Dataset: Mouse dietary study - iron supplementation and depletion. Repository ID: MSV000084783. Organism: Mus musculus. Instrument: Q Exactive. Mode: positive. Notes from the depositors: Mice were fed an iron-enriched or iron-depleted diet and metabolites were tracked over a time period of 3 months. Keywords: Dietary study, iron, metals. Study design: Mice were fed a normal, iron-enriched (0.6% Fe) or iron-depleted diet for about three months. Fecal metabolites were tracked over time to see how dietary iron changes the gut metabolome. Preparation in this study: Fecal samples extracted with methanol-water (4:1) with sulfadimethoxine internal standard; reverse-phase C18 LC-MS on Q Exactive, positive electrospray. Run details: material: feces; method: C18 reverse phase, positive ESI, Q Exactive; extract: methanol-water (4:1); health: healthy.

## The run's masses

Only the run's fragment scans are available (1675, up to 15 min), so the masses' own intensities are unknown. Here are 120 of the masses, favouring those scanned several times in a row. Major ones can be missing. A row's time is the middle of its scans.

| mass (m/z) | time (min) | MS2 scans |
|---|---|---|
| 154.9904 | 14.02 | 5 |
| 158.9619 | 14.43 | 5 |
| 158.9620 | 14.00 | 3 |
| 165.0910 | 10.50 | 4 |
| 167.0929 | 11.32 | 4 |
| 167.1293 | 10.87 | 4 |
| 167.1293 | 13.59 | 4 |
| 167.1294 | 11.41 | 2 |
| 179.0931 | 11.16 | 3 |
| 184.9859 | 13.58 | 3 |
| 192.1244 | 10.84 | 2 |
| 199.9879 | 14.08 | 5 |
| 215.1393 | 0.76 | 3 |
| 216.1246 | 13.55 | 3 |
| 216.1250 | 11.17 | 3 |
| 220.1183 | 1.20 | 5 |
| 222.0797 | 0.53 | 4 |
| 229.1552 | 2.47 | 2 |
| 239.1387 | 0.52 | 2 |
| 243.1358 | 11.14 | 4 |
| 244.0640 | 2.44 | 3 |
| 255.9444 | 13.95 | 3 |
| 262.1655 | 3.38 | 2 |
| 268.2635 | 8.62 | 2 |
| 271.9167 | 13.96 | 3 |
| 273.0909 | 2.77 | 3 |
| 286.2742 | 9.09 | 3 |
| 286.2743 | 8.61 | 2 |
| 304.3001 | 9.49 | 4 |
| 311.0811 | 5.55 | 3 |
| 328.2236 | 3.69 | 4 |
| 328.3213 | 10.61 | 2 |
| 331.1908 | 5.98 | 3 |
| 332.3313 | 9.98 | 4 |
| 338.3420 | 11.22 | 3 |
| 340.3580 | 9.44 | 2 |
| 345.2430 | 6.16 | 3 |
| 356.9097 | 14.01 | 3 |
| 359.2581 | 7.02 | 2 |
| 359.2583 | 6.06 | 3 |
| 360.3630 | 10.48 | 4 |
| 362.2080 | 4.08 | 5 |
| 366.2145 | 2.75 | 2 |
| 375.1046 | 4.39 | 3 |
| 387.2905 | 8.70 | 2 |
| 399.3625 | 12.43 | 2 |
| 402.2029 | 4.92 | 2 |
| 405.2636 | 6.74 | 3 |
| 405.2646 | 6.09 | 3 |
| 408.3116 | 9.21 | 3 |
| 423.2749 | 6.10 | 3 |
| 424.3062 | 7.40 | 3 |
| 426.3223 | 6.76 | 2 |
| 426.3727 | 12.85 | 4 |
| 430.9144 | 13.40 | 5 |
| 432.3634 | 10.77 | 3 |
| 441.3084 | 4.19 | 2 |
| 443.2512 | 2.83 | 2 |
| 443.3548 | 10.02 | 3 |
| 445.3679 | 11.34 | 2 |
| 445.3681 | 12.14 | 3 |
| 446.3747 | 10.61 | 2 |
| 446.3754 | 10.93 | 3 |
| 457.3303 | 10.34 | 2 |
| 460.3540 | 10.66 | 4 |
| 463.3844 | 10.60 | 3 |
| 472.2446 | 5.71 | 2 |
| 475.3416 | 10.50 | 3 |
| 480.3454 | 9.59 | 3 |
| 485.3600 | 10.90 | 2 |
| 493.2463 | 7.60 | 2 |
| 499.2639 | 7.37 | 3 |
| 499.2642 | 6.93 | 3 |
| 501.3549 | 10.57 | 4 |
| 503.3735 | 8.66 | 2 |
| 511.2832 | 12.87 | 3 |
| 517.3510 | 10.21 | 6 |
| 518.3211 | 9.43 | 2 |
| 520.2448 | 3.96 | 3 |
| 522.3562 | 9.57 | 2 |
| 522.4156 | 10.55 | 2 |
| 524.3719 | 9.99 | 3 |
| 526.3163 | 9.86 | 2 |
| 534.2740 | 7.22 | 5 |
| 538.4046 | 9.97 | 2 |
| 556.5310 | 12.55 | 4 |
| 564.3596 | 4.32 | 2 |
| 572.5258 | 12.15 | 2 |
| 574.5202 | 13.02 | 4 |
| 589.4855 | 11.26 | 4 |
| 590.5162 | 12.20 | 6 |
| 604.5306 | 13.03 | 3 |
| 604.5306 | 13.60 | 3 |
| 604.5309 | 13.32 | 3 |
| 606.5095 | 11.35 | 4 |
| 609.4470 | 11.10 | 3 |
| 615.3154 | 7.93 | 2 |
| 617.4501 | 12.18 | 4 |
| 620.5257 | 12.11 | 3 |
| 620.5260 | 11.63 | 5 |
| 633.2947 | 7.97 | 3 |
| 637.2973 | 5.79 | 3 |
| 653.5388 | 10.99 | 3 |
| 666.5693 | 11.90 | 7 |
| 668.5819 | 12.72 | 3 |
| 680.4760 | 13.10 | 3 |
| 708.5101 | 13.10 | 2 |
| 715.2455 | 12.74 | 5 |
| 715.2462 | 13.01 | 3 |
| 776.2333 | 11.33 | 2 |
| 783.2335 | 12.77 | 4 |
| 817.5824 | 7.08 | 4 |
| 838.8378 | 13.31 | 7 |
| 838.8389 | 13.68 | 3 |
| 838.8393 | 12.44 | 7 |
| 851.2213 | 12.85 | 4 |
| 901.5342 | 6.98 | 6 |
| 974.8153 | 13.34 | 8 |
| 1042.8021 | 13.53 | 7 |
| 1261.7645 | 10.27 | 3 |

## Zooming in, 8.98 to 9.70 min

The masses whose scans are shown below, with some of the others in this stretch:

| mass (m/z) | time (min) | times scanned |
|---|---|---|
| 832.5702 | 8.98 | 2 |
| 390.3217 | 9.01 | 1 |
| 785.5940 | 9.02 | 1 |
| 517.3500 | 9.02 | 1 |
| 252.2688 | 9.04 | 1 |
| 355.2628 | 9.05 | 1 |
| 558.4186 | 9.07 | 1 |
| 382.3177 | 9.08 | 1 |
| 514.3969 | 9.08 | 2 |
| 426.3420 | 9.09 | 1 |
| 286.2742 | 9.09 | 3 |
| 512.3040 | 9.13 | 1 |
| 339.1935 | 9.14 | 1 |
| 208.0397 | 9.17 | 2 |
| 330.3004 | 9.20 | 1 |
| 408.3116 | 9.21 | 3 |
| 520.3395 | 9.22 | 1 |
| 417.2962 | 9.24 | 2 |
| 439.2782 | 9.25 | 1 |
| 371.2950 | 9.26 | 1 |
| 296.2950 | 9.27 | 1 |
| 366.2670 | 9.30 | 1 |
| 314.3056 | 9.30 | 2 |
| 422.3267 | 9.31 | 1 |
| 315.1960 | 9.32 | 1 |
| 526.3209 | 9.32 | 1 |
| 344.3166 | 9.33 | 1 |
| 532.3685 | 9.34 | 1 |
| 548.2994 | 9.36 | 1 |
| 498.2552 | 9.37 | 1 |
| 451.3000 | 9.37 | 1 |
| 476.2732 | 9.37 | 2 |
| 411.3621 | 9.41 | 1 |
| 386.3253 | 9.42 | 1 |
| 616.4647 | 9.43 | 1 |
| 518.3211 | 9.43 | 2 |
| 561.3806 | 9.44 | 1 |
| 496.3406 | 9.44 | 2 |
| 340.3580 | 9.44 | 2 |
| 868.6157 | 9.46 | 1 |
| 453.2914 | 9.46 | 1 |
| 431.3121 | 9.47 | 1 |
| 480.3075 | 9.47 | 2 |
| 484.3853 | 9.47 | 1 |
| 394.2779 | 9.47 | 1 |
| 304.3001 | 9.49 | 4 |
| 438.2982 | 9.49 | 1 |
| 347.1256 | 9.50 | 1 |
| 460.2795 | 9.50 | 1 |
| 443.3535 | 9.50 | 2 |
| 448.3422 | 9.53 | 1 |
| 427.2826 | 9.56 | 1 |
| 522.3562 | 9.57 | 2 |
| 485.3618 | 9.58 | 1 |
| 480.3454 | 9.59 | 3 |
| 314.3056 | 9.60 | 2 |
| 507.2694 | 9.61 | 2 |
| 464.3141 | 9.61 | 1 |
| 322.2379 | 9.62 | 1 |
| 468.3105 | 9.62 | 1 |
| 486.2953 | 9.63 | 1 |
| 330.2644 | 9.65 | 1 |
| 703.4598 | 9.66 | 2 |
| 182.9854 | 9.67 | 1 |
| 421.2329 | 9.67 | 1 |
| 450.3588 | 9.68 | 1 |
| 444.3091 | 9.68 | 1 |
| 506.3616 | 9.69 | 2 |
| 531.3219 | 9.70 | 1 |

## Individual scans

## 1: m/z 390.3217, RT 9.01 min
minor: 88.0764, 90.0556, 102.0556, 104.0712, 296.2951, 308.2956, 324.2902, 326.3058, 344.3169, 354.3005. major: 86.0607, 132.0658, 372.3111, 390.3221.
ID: Ion C21H44NO5+, likely [M+H]+ of C21H43NO5; structure open.
Candidates for C21H43NO5 [M+H]+, with the chance of each:
- CCCCCCCCCCCCCCC(O)C(O)C(CO)NC(C)C(=O)O (in silico) (18%)
- something else (82%)
Peak assignments:
- 390.3221 precursor
- 372.3111 C21H42NO4+ (loss of H2O)
- 354.3005 C21H40NO3+ (loss of 2 H2O)
- 344.3169 C20H42NO3+ (loss of CH2O2)
- 326.3058 C20H40NO2+ (loss of CH2O2 + H2O)
- 324.2902 C20H38NO2+
- 308.2956 C20H38NO+
- 296.2951 C19H38NO+ (loss of C2H6O4)
- 132.0658 C5H10NO3+
- 104.0712 C4H10NO2+
- 102.0556 C4H8NO2+
- 90.0556 C3H8NO2+
- 88.0764 C4H10NO+
- 86.0607 C4H8NO+

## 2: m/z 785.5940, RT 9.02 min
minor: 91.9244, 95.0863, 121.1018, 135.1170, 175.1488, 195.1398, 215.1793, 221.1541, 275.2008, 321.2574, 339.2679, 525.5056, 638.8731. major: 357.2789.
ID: Ion formula C48H81O8+; adduct and structure open.
Peak assignments:
- 525.5056 C37H65O+
- 357.2789 C24H37O2+
- 339.2679 C24H35O+
- 321.2574 C24H33+
- 275.2008 C18H27O2+
- 221.1541 C14H21O2+
- 215.1793 C16H23+
- 175.1488 C13H19+
- 135.1170 C10H15+
- 121.1018 C9H13+
- 95.0863 C7H11+

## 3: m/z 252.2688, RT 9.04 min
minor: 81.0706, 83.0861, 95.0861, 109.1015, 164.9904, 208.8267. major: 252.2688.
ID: Ion formula C17H34N+; adduct and structure open.
Peak assignments:
- 252.2688 precursor
- 109.1015 C8H13+ (loss of C9H21N)
- 95.0861 C7H11+ (loss of C10H23N)
- 83.0861 C6H11+ (loss of C11H23N)
- 81.0706 C6H9+ (loss of C11H25N)

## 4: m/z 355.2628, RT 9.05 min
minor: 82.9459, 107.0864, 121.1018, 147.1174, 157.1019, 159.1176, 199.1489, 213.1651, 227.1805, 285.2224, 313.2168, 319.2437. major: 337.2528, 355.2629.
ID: Ion formula C24H35O2+; adduct and structure open.
Peak assignments:
- 355.2629 precursor
- 337.2528 C24H33O+ (loss of H2O)
- 319.2437 C24H31+ (loss of 2 H2O)
- 313.2168 C21H29O2+ (loss of C3H6)
- 285.2224 C20H29O+ (loss of C4H6O)
- 227.1805 C17H23+ (loss of C7H12O2)
- 213.1651 C16H21+ (loss of C8H14O2)
- 199.1489 C15H19+ (loss of C9H16O2)
- 159.1176 C12H15+ (loss of C12H20O2)
- 157.1019 C12H13+ (loss of C12H22O2)
- 147.1174 C11H15+
- 121.1018 C9H13+
- 107.0864 C8H11+

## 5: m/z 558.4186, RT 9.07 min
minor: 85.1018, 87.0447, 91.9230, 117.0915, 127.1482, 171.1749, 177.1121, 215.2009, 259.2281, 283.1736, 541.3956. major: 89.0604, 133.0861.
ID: [M+NH4]+ of C27H56O10; best candidate, uncertain: CCCCCCCCCOCCOCCOCCOCCOCCOCCOCCOCCOCCO.
Candidates for C27H56O10 [M+NH4]+, with the chance of each:
- CCCCCCCCCOCCOCCOCCOCCOCCOCCOCCOCCOCCO (70%)
- something else (30%)
Peak assignments:
- 541.3956 C27H57O10+ (loss of NH3)
- 259.2281 C15H31O3+
- 215.2009 C13H27O2+
- 177.1121 C8H17O4+
- 133.0861 C6H13O3+
- 117.0915 C6H13O2+
- 89.0604 C4H9O2+
- 87.0447 C4H7O2+
- 85.1018 C6H13+

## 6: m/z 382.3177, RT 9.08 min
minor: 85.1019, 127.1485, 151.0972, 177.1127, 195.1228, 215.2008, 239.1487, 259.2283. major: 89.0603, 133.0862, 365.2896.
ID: Ion C19H44NO6+, likely [M+NH4]+ of C19H40O6; structure open. Class: Organooxygen compounds.
Peak assignments:
- 365.2896 C19H41O6+ (loss of NH3)
- 239.1487 C10H23O6+ (loss of C9H21N)
- 195.1228 C8H19O5+ (loss of C11H25NO)
- 177.1127 C8H17O4+
- 151.0972 C6H15O4+
- 133.0862 C6H13O3+
- 127.1485 C9H19+
- 89.0603 C4H9O2+
- 85.1019 C6H13+

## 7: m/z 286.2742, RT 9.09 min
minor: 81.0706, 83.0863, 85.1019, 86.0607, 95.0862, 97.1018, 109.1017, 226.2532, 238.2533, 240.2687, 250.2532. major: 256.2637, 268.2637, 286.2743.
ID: Ion formula C17H36NO2+; adduct and structure open.
Peak assignments:
- 286.2743 precursor
- 268.2637 C17H34NO+ (loss of H2O)
- 256.2637 C16H34NO+ (loss of CH2O)
- 250.2532 C17H32N+ (loss of 2 H2O)
- 240.2687 C16H34N+ (loss of CH2O2)
- 238.2533 C16H32N+ (loss of CH4O2)
- 226.2532 C15H32N+ (loss of C2H4O2)
- 109.1017 C8H13+
- 97.1018 C7H13+ (loss of C10H23NO2)
- 95.0862 C7H11+
- 86.0607 C4H8NO+
- 85.1019 C6H13+
- 83.0863 C6H11+
- 81.0706 C6H9+

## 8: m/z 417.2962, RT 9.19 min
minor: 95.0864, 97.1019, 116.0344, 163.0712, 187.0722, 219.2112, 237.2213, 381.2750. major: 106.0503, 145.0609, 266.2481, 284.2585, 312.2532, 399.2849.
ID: Ion C21H41N2O6+, likely [M+H]+ of C21H40N2O6; structure open. Class: Carboxylic acids and derivatives.
Candidates for C21H40N2O6 [M+H]+, with the chance of each:
- CCCCCCCCCCCCCC(O)CC(=O)NCC(=O)NC(CO)C(=O)O (in silico) (15%)
- CC(C)CCCCCCCCCCC(O)CC(=O)NCC(=O)NC(CO)C(=O)O (in silico) (6%)
- something else (79%)
Peak assignments:
- 399.2849 C21H39N2O5+ (loss of H2O)
- 381.2750 C21H37N2O4+ (loss of 2 H2O)
- 312.2532 C18H34NO3+ (loss of C3H7NO3)
- 284.2585 C17H34NO2+ (loss of C4H7NO4)
- 266.2481 C17H32NO+ (loss of C4H9NO5)
- 237.2213 C16H29O+ (loss of C5H12N2O5)
- 219.2112 C16H27+ (loss of C5H14N2O6)
- 187.0722 C7H11N2O4+
- 163.0712 C5H11N2O4+
- 145.0609 C5H9N2O3+
- 116.0344 C4H6NO3+
- 106.0503 C3H8NO3+
- 97.1019 C7H13+
- 95.0864 C7H11+

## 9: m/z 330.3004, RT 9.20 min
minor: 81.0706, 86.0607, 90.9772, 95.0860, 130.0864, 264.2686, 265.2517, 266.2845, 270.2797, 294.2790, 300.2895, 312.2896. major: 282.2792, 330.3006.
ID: Ion formula C19H40NO3+; adduct and structure open.
Peak assignments:
- 330.3006 precursor
- 312.2896 C19H38NO2+ (loss of H2O)
- 300.2895 C18H38NO2+ (loss of CH2O)
- 294.2790 C19H36NO+ (loss of 2 H2O)
- 282.2792 C18H36NO+ (loss of CH4O2)
- 270.2797 C17H36NO+ (loss of C2H4O2)
- 266.2845 C18H36N+ (loss of CH2O2 + H2O)
- 264.2686 C18H34N+
- 130.0864 C6H12NO2+
- 95.0860 C7H11+
- 86.0607 C4H8NO+
- 81.0706 C6H9+

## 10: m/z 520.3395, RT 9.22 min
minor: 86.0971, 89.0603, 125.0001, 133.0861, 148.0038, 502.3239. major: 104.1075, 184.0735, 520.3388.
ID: [M+H]+ of LPC 18:2, C26H50NO7P (rule-based lipid annotation).
Peak assignments:
- 520.3388 precursor
- 184.0735 C5H15NO4P+
- 125.0001 C2H6O4P+
- 104.1075 C5H14NO+
- 86.0971 C5H12N+

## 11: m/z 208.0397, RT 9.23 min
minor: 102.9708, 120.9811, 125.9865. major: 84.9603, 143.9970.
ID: Probably not a sample metabolite as such: calcium adduct ion, CaC7H10N3O2+.

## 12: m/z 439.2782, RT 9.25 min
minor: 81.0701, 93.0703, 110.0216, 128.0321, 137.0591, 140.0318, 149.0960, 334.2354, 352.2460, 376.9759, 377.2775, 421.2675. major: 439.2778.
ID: Elutes with scan 8, and the two masses fit one molecule, C21H40N2O6, as [M+H]+ there and [M+Na]+ here. That would make the ion C21H40N2NaO6+.
Candidates for C21H40N2O6 [M+Na]+, with the chance of each:
- CCCCCCCCCCCCCC(O)CC(=O)NCC(=O)NC(CO)C(=O)O (in silico) (7%)
- CC(C)CCCCCCCCCCC(O)CC(=O)NCC(=O)NC(CO)C(=O)O (in silico) (5%)
- something else (88%)
Peak assignments:
- 439.2778 precursor
- 421.2675 C21H38N2NaO5+ (loss of H2O)
- 377.2775 C20H38N2NaO3+ (loss of CH2O3)
- 352.2460 C18H35NNaO4+ (loss of C3H5NO2)
- 334.2354 C18H33NNaO3+ (loss of C3H7NO3)
- 149.0960 C10H13O+
- 140.0318 C4H7NNaO3+
- 137.0591 C8H9O2+
- 128.0321 C3H7NNaO3+
- 110.0216 C3H5NNaO2+
- 93.0703 C7H9+
- 81.0701 C6H9+

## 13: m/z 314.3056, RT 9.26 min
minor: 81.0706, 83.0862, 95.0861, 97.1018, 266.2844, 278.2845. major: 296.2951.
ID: Ion C19H40NO2+, likely [M+H]+ of C19H39NO2; structure open.
Peak assignments:
- 296.2951 C19H38NO+ (loss of H2O)
- 278.2845 C19H36N+ (loss of 2 H2O)
- 266.2844 C18H36N+ (loss of CH4O2)
- 95.0861 C7H11+
- 83.0862 C6H11+
- 81.0706 C6H9+

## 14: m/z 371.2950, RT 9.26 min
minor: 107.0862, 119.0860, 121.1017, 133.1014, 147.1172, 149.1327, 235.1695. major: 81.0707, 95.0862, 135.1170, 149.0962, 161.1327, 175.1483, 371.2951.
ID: Ion formula C25H39O2+; adduct and structure open.
Peak assignments:
- 371.2951 precursor
- 235.1695 C15H23O2+ (loss of C10H16)
- 175.1483 C13H19+ (loss of C12H20O2)
- 161.1327 C12H17+
- 149.1327 C11H17+
- 149.0962 C10H13O+
- 147.1172 C11H15+
- 135.1170 C10H15+
- 133.1014 C10H13+
- 121.1017 C9H13+
- 119.0860 C9H11+
- 107.0862 C8H11+
- 95.0862 C7H11+
- 81.0707 C6H9+

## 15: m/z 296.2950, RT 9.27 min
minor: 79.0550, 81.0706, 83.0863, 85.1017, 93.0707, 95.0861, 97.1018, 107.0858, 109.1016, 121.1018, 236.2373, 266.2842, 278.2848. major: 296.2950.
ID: Comes out with scan 13, and the two masses fit one molecule, C19H39NO2, as [M+H]+ there and [M+H-H2O]+ here. The ion is then C19H38NO+.
Peak assignments:
- 296.2950 precursor
- 278.2848 C19H36N+ (loss of H2O)
- 266.2842 C18H36N+ (loss of CH2O)
- 236.2373 C16H30N+ (loss of C3H8O)
- 121.1018 C9H13+
- 109.1016 C8H13+ (loss of C11H25NO)
- 107.0858 C8H11+
- 97.1018 C7H13+ (loss of C12H25NO)
- 95.0861 C7H11+
- 93.0707 C7H9+
- 85.1017 C6H13+
- 83.0863 C6H11+
- 81.0706 C6H9+
- 79.0550 C6H7+

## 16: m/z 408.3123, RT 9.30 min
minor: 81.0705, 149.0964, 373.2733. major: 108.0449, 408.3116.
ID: Best ion formula, uncertain: C24H42NO4+. A better scan would help confirm this.
Peak assignments:
- 408.3116 precursor
- 373.2733 C24H37O3+ (loss of H2O + NH3)
- 149.0964 C10H13O+
- 108.0449 C6H6NO+

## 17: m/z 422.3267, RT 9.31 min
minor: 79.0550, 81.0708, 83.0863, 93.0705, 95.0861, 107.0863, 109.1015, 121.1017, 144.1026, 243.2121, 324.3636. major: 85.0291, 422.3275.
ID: Ion formula C25H44NO4+; adduct and structure open. Class: Fatty Acyls.
Peak assignments:
- 422.3275 precursor
- 144.1026 C7H14NO2+
- 121.1017 C9H13+
- 109.1015 C8H13+
- 107.0863 C8H11+
- 95.0861 C7H11+
- 93.0705 C7H9+
- 85.0291 C4H5O2+
- 83.0863 C6H11+
- 81.0708 C6H9+
- 79.0550 C6H7+

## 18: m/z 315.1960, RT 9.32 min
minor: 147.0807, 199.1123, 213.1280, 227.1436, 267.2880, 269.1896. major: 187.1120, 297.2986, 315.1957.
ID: 1,4a-dimethyl-9-oxo-7-propan-2-yl-3,4,10,10a-tetrahydro-2H-phenanthrene-1-carboxylic acid, C20H26O3, [M+H]+, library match (level 2). SMILES CC(C)c1ccc2c(c1)C(=O)CC1C(C)(C(=O)O)CCCC21C.
Peak assignments:
- 315.1957 precursor
- 269.1896 C19H25O+ (loss of CH2O2)
- 227.1436 C16H19O+ (loss of C4H8O2)
- 213.1280 C15H17O+ (loss of C5H10O2)
- 199.1123 C14H15O+ (loss of C6H12O2)
- 187.1120 C13H15O+ (loss of C7H12O2)
- 147.0807 C10H11O+ (loss of C10H16O2)

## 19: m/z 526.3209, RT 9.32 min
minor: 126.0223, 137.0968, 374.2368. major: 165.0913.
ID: Ion C28H48NO6S+, likely [M+H]+ of C28H47NO6S; structure open.
Candidates for C28H47NO6S [M+H]+, with the chance of each:
- Cc1c(C)c2c(c(C)c1O)CCC(C)(CCCC(C)CCCC(C)CCC(=O)NCCS(=O)(=O)O)O2 (in silico) (17%)
- something else (83%)
Peak assignments:
- 374.2368 C19H36NO4S+ (loss of C9H12O2)
- 165.0913 C10H13O2+
- 126.0223 C2H8NO3S+

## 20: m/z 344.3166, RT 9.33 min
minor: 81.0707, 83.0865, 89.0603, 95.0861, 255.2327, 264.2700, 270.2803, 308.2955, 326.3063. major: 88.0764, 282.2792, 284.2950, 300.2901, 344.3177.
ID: Ion formula C20H42NO3+; adduct and structure open.
Peak assignments:
- 344.3177 precursor
- 326.3063 C20H40NO2+ (loss of H2O)
- 308.2955 C20H38NO+ (loss of 2 H2O)
- 300.2901 C18H38NO2+ (loss of C2H4O)
- 284.2950 C18H38NO+ (loss of C2H4O2)
- 282.2792 C18H36NO+ (loss of C2H6O2)
- 270.2803 C17H36NO+ (loss of C3H6O2)
- 264.2700 C18H34N+
- 255.2327 C16H31O2+ (loss of C4H11NO)
- 95.0861 C7H11+
- 88.0764 C4H10NO+
- 83.0865 C6H11+
- 81.0707 C6H9+

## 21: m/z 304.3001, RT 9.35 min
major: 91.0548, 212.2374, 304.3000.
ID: [M]+ of C21H38N: Benzododecinium, CCCCCCCCCCCC[N+](C)(C)Cc1ccccc1, or an isomer much like it. Class: Benzene and substituted derivatives.
Peak assignments:
- 304.3000 precursor
- 212.2374 C14H30N+ (loss of C7H8)
- 91.0548 C7H7+

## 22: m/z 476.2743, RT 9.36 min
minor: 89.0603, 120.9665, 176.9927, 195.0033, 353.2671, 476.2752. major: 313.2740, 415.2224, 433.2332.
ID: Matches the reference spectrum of LPE 16:0: C21H44NO7P, ion [M+Na]+. The spectrum gives chain length, not branching or attachment site.
Peak assignments:
- 476.2752 precursor
- 433.2332 C19H39NaO7P+ (loss of C2H5N)
- 415.2224 C19H37NaO6P+ (loss of C2H7NO)
- 353.2671 C19H38NaO4+ (loss of C2H6NO3P)
- 313.2740 C19H37O3+ (loss of C2H7NNaO4P)
- 195.0033 C3H9NaO6P+
- 176.9927 C3H7NaO5P+

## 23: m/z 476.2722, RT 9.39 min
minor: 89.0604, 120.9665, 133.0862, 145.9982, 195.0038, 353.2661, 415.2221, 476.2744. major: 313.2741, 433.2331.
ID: A weak lead: LPE 16:0, C21H44NO7P, [M+Na]+.
Peak assignments:
- 476.2744 precursor
- 433.2331 C19H39NaO7P+ (loss of C2H5N)
- 415.2221 C19H37NaO6P+ (loss of C2H7NO)
- 313.2741 C19H37O3+ (loss of C2H7NNaO4P)
- 195.0038 C3H9NaO6P+
- 133.0862 C6H13O3+
- 89.0604 C4H9O2+

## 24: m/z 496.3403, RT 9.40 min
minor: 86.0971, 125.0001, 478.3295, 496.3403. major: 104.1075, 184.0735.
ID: [M+H]+ of LPC 16:0, C24H50NO7P (rule-based lipid annotation). The spectrum gives chain length, not branching or attachment site.
Peak assignments:
- 496.3403 precursor
- 478.3295 C24H49NO6P+ (loss of H2O)
- 184.0735 C5H15NO4P+
- 125.0001 C2H6O4P+
- 104.1075 C5H14NO+
- 86.0971 C5H12N+

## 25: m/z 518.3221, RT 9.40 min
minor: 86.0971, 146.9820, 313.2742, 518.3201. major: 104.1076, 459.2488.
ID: Comes out with scan 24, and together they fit one molecule, C24H50NO7P, as [M+H]+ there and [M+Na]+ here. LPC 16:0, C24H50NO7P, [M+Na]+ (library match).
Peak assignments:
- 518.3201 precursor
- 459.2488 C21H41NaO7P+ (loss of C3H9N)
- 313.2742 C19H37O3+
- 146.9820 C2H5NaO4P+
- 104.1076 C5H14NO+
- 86.0971 C5H12N+

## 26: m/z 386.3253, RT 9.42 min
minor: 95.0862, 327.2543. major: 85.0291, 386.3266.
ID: Level 3: CAR 15:0 | C22H43NO4 | [M+H]+.
Peak assignments:
- 386.3266 precursor
- 327.2543 C19H35O4+ (loss of C3H9N)
- 95.0862 C7H11+
- 85.0291 C4H5O2+

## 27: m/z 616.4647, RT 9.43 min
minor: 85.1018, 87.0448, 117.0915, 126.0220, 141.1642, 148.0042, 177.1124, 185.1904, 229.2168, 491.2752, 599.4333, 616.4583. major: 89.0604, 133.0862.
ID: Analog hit: Polidocanol | CCCCCCCCCCCCOCCOCCOCCOCCOCCOCCOCCOCCOCCO | [M+NH4]+ | delta +15.9949 | +O. So [M+NH4]+ of C30H62O11. The formula is firmer than the structure.
Peak assignments:
- 616.4583 precursor
- 229.2168 C14H29O2+
- 185.1904 C12H25O+
- 177.1124 C8H17O4+
- 133.0862 C6H13O3+
- 117.0915 C6H13O2+
- 89.0604 C4H9O2+
- 87.0448 C4H7O2+
- 85.1018 C6H13+

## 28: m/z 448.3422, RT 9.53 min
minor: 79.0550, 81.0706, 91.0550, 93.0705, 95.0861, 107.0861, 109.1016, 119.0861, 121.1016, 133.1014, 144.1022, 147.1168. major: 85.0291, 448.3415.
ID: acylcarnitine; CAR 20:4; C27H45NO4; [M+H]+.
Peak assignments:
- 448.3415 precursor
- 147.1168 C11H15+
- 144.1022 C7H14NO2+
- 133.1014 C10H13+
- 121.1016 C9H13+
- 119.0861 C9H11+
- 109.1016 C8H13+
- 107.0861 C8H11+
- 95.0861 C7H11+
- 93.0705 C7H9+
- 91.0550 C7H7+
- 85.0291 C4H5O2+
- 81.0706 C6H9+
- 79.0550 C6H7+

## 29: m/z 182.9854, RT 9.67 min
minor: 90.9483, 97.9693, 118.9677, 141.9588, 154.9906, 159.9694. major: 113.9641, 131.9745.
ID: Reads as inorganic or metal-containing ion.

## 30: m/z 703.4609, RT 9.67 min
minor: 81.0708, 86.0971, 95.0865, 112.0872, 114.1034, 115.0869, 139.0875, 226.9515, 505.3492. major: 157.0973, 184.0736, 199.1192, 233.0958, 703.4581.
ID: Fragments with one fitting formula: 139.0875 C7H11N2O+, 115.0869 C5H11N2O+, 112.0872 C5H10N3+, 95.0865 C7H11+, 86.0971 C5H12N+, 81.0708 C6H9+. Formula: undetermined. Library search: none.

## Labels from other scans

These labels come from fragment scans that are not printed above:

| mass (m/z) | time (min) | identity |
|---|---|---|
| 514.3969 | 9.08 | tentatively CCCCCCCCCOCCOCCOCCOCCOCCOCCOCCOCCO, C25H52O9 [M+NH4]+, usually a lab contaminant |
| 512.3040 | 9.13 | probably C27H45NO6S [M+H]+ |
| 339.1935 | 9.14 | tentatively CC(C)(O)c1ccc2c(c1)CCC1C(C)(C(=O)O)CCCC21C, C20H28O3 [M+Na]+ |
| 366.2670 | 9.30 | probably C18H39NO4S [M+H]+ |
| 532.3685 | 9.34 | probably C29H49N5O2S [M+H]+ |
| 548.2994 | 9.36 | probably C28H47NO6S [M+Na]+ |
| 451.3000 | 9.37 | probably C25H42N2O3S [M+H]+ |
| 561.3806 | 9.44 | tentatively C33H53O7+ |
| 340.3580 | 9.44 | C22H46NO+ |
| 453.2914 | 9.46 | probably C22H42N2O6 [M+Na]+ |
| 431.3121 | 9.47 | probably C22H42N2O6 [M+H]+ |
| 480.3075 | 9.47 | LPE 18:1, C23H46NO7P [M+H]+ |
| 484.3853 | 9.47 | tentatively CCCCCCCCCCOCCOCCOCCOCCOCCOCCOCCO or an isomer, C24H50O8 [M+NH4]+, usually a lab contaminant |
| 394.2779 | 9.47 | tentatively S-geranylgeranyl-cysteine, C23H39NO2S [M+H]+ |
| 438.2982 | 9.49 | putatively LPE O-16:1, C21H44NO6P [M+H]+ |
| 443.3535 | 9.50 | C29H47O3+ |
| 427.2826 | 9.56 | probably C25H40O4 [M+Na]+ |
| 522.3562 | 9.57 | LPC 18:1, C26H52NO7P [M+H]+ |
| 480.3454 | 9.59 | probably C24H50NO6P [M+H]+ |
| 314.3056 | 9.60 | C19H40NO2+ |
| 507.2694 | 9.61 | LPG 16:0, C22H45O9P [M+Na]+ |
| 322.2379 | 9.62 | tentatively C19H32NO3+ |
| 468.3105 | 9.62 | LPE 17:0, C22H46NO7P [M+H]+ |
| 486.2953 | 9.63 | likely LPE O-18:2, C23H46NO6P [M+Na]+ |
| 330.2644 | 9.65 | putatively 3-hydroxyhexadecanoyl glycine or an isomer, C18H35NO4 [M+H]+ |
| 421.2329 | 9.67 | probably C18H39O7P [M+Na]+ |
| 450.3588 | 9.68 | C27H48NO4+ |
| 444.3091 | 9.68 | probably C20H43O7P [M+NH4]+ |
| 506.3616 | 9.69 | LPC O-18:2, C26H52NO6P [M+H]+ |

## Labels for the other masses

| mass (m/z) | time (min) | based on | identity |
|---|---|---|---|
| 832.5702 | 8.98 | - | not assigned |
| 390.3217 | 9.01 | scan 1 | probably C21H43NO5 [M+H]+ |
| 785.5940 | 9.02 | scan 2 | C48H81O8+ |
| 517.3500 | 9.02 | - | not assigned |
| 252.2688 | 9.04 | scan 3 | C17H34N+ |
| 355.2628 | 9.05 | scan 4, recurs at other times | C24H35O2+ (perhaps background, or a peak's tail) |
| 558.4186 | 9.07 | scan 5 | tentatively CCCCCCCCCOCCOCCOCCOCCOCCOCCOCCOCCOCCO, C27H56O10 [M+NH4]+, usually a lab contaminant |
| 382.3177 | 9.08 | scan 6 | probably C19H40O6 [M+NH4]+ |
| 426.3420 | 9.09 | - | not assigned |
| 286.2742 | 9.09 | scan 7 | C17H36NO2+ |
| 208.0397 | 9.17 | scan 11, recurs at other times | probably a calcium adduct ion (perhaps background, or a peak's tail) |
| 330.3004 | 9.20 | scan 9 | C19H40NO3+ |
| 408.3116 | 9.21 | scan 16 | tentatively C24H42NO4+ |
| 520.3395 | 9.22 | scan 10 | LPC 18:2, C26H50NO7P [M+H]+ |
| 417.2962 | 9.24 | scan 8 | probably C21H40N2O6 [M+H]+ |
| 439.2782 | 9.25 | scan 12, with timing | probably [M+Na]+ of the molecule that gives 417.2962 (C21H40N2O6) |
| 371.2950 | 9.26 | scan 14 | C25H39O2+ |
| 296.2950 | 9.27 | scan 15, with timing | probably [M+H-H2O]+ of the molecule that gives 314.3056 (C19H39NO2) |
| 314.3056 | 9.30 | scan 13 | probably C19H39NO2 [M+H]+ |
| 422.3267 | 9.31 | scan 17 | C25H44NO4+ |
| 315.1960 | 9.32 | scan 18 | putatively 1,4a-dimethyl-9-oxo-7-propan-2-yl-3,4,10,10a-tetrahydro-2H-phenanthrene-1-carboxylic acid, C20H26O3 [M+H]+ |
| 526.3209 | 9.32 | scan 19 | probably C28H47NO6S [M+H]+ |
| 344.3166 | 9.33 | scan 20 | C20H42NO3+ |
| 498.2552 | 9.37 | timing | probably [M+2Na-H]+ of the molecule that gives 476.2732 (putatively LPE 16:0) |
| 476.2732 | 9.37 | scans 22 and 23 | putatively LPE 16:0, C21H44NO7P [M+Na]+ |
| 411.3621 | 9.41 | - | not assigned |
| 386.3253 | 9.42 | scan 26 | CAR 15:0, C22H43NO4 [M+H]+ |
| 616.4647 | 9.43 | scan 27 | probably C30H62O11 [M+NH4]+ |
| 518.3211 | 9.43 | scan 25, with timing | probably [M+Na]+ of the molecule that gives 496.3406 (LPC 16:0) |
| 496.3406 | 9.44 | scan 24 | LPC 16:0, C24H50NO7P [M+H]+ |
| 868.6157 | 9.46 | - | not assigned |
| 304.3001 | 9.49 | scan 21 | Benzododecinium or an isomer, C21H38N [M]+, usually a lab contaminant |
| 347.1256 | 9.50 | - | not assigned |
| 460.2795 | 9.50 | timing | probably [M+Na]+ of the molecule that gives 438.2982 (putatively LPE O-16:1) |
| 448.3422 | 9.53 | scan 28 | CAR 20:4, C27H45NO4 [M+H]+ |
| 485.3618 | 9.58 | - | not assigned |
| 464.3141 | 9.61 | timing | probably [M+H]+ of the molecule that gives 486.2953 (likely LPE O-18:2) |
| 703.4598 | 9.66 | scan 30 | not assigned |
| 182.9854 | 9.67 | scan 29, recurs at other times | probably an inorganic or metal-containing ion (perhaps background, or a peak's tail) |
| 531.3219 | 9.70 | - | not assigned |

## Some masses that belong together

- At 9.24 min, 2 masses probably come from one molecule, C21H40N2O6: 417.2962 [M+H]+ and 439.2782 [M+Na]+.
- At 9.30 min, 2 masses probably come from one molecule, C19H39NO2: 314.3056 [M+H]+ and 296.2950 [M+H-H2O]+.
- At 9.37 min, 2 masses probably come from one molecule, putatively LPE 16:0 (C21H44NO7P): 476.2732 [M+Na]+ and 498.2552 [M+2Na-H]+.
- At 9.44 min, 2 masses probably come from one molecule, LPC 16:0 (C24H50NO7P): 496.3406 [M+H]+ and 518.3211 [M+Na]+.
- At 9.49 min, 2 masses probably come from one molecule, putatively LPE O-16:1 (C21H44NO6P): 438.2982 [M+H]+ and 460.2795 [M+Na]+.
- At 9.63 min, 2 masses probably come from one molecule, likely LPE O-18:2 (C23H46NO6P): 486.2953 [M+Na]+ and 464.3141 [M+H]+.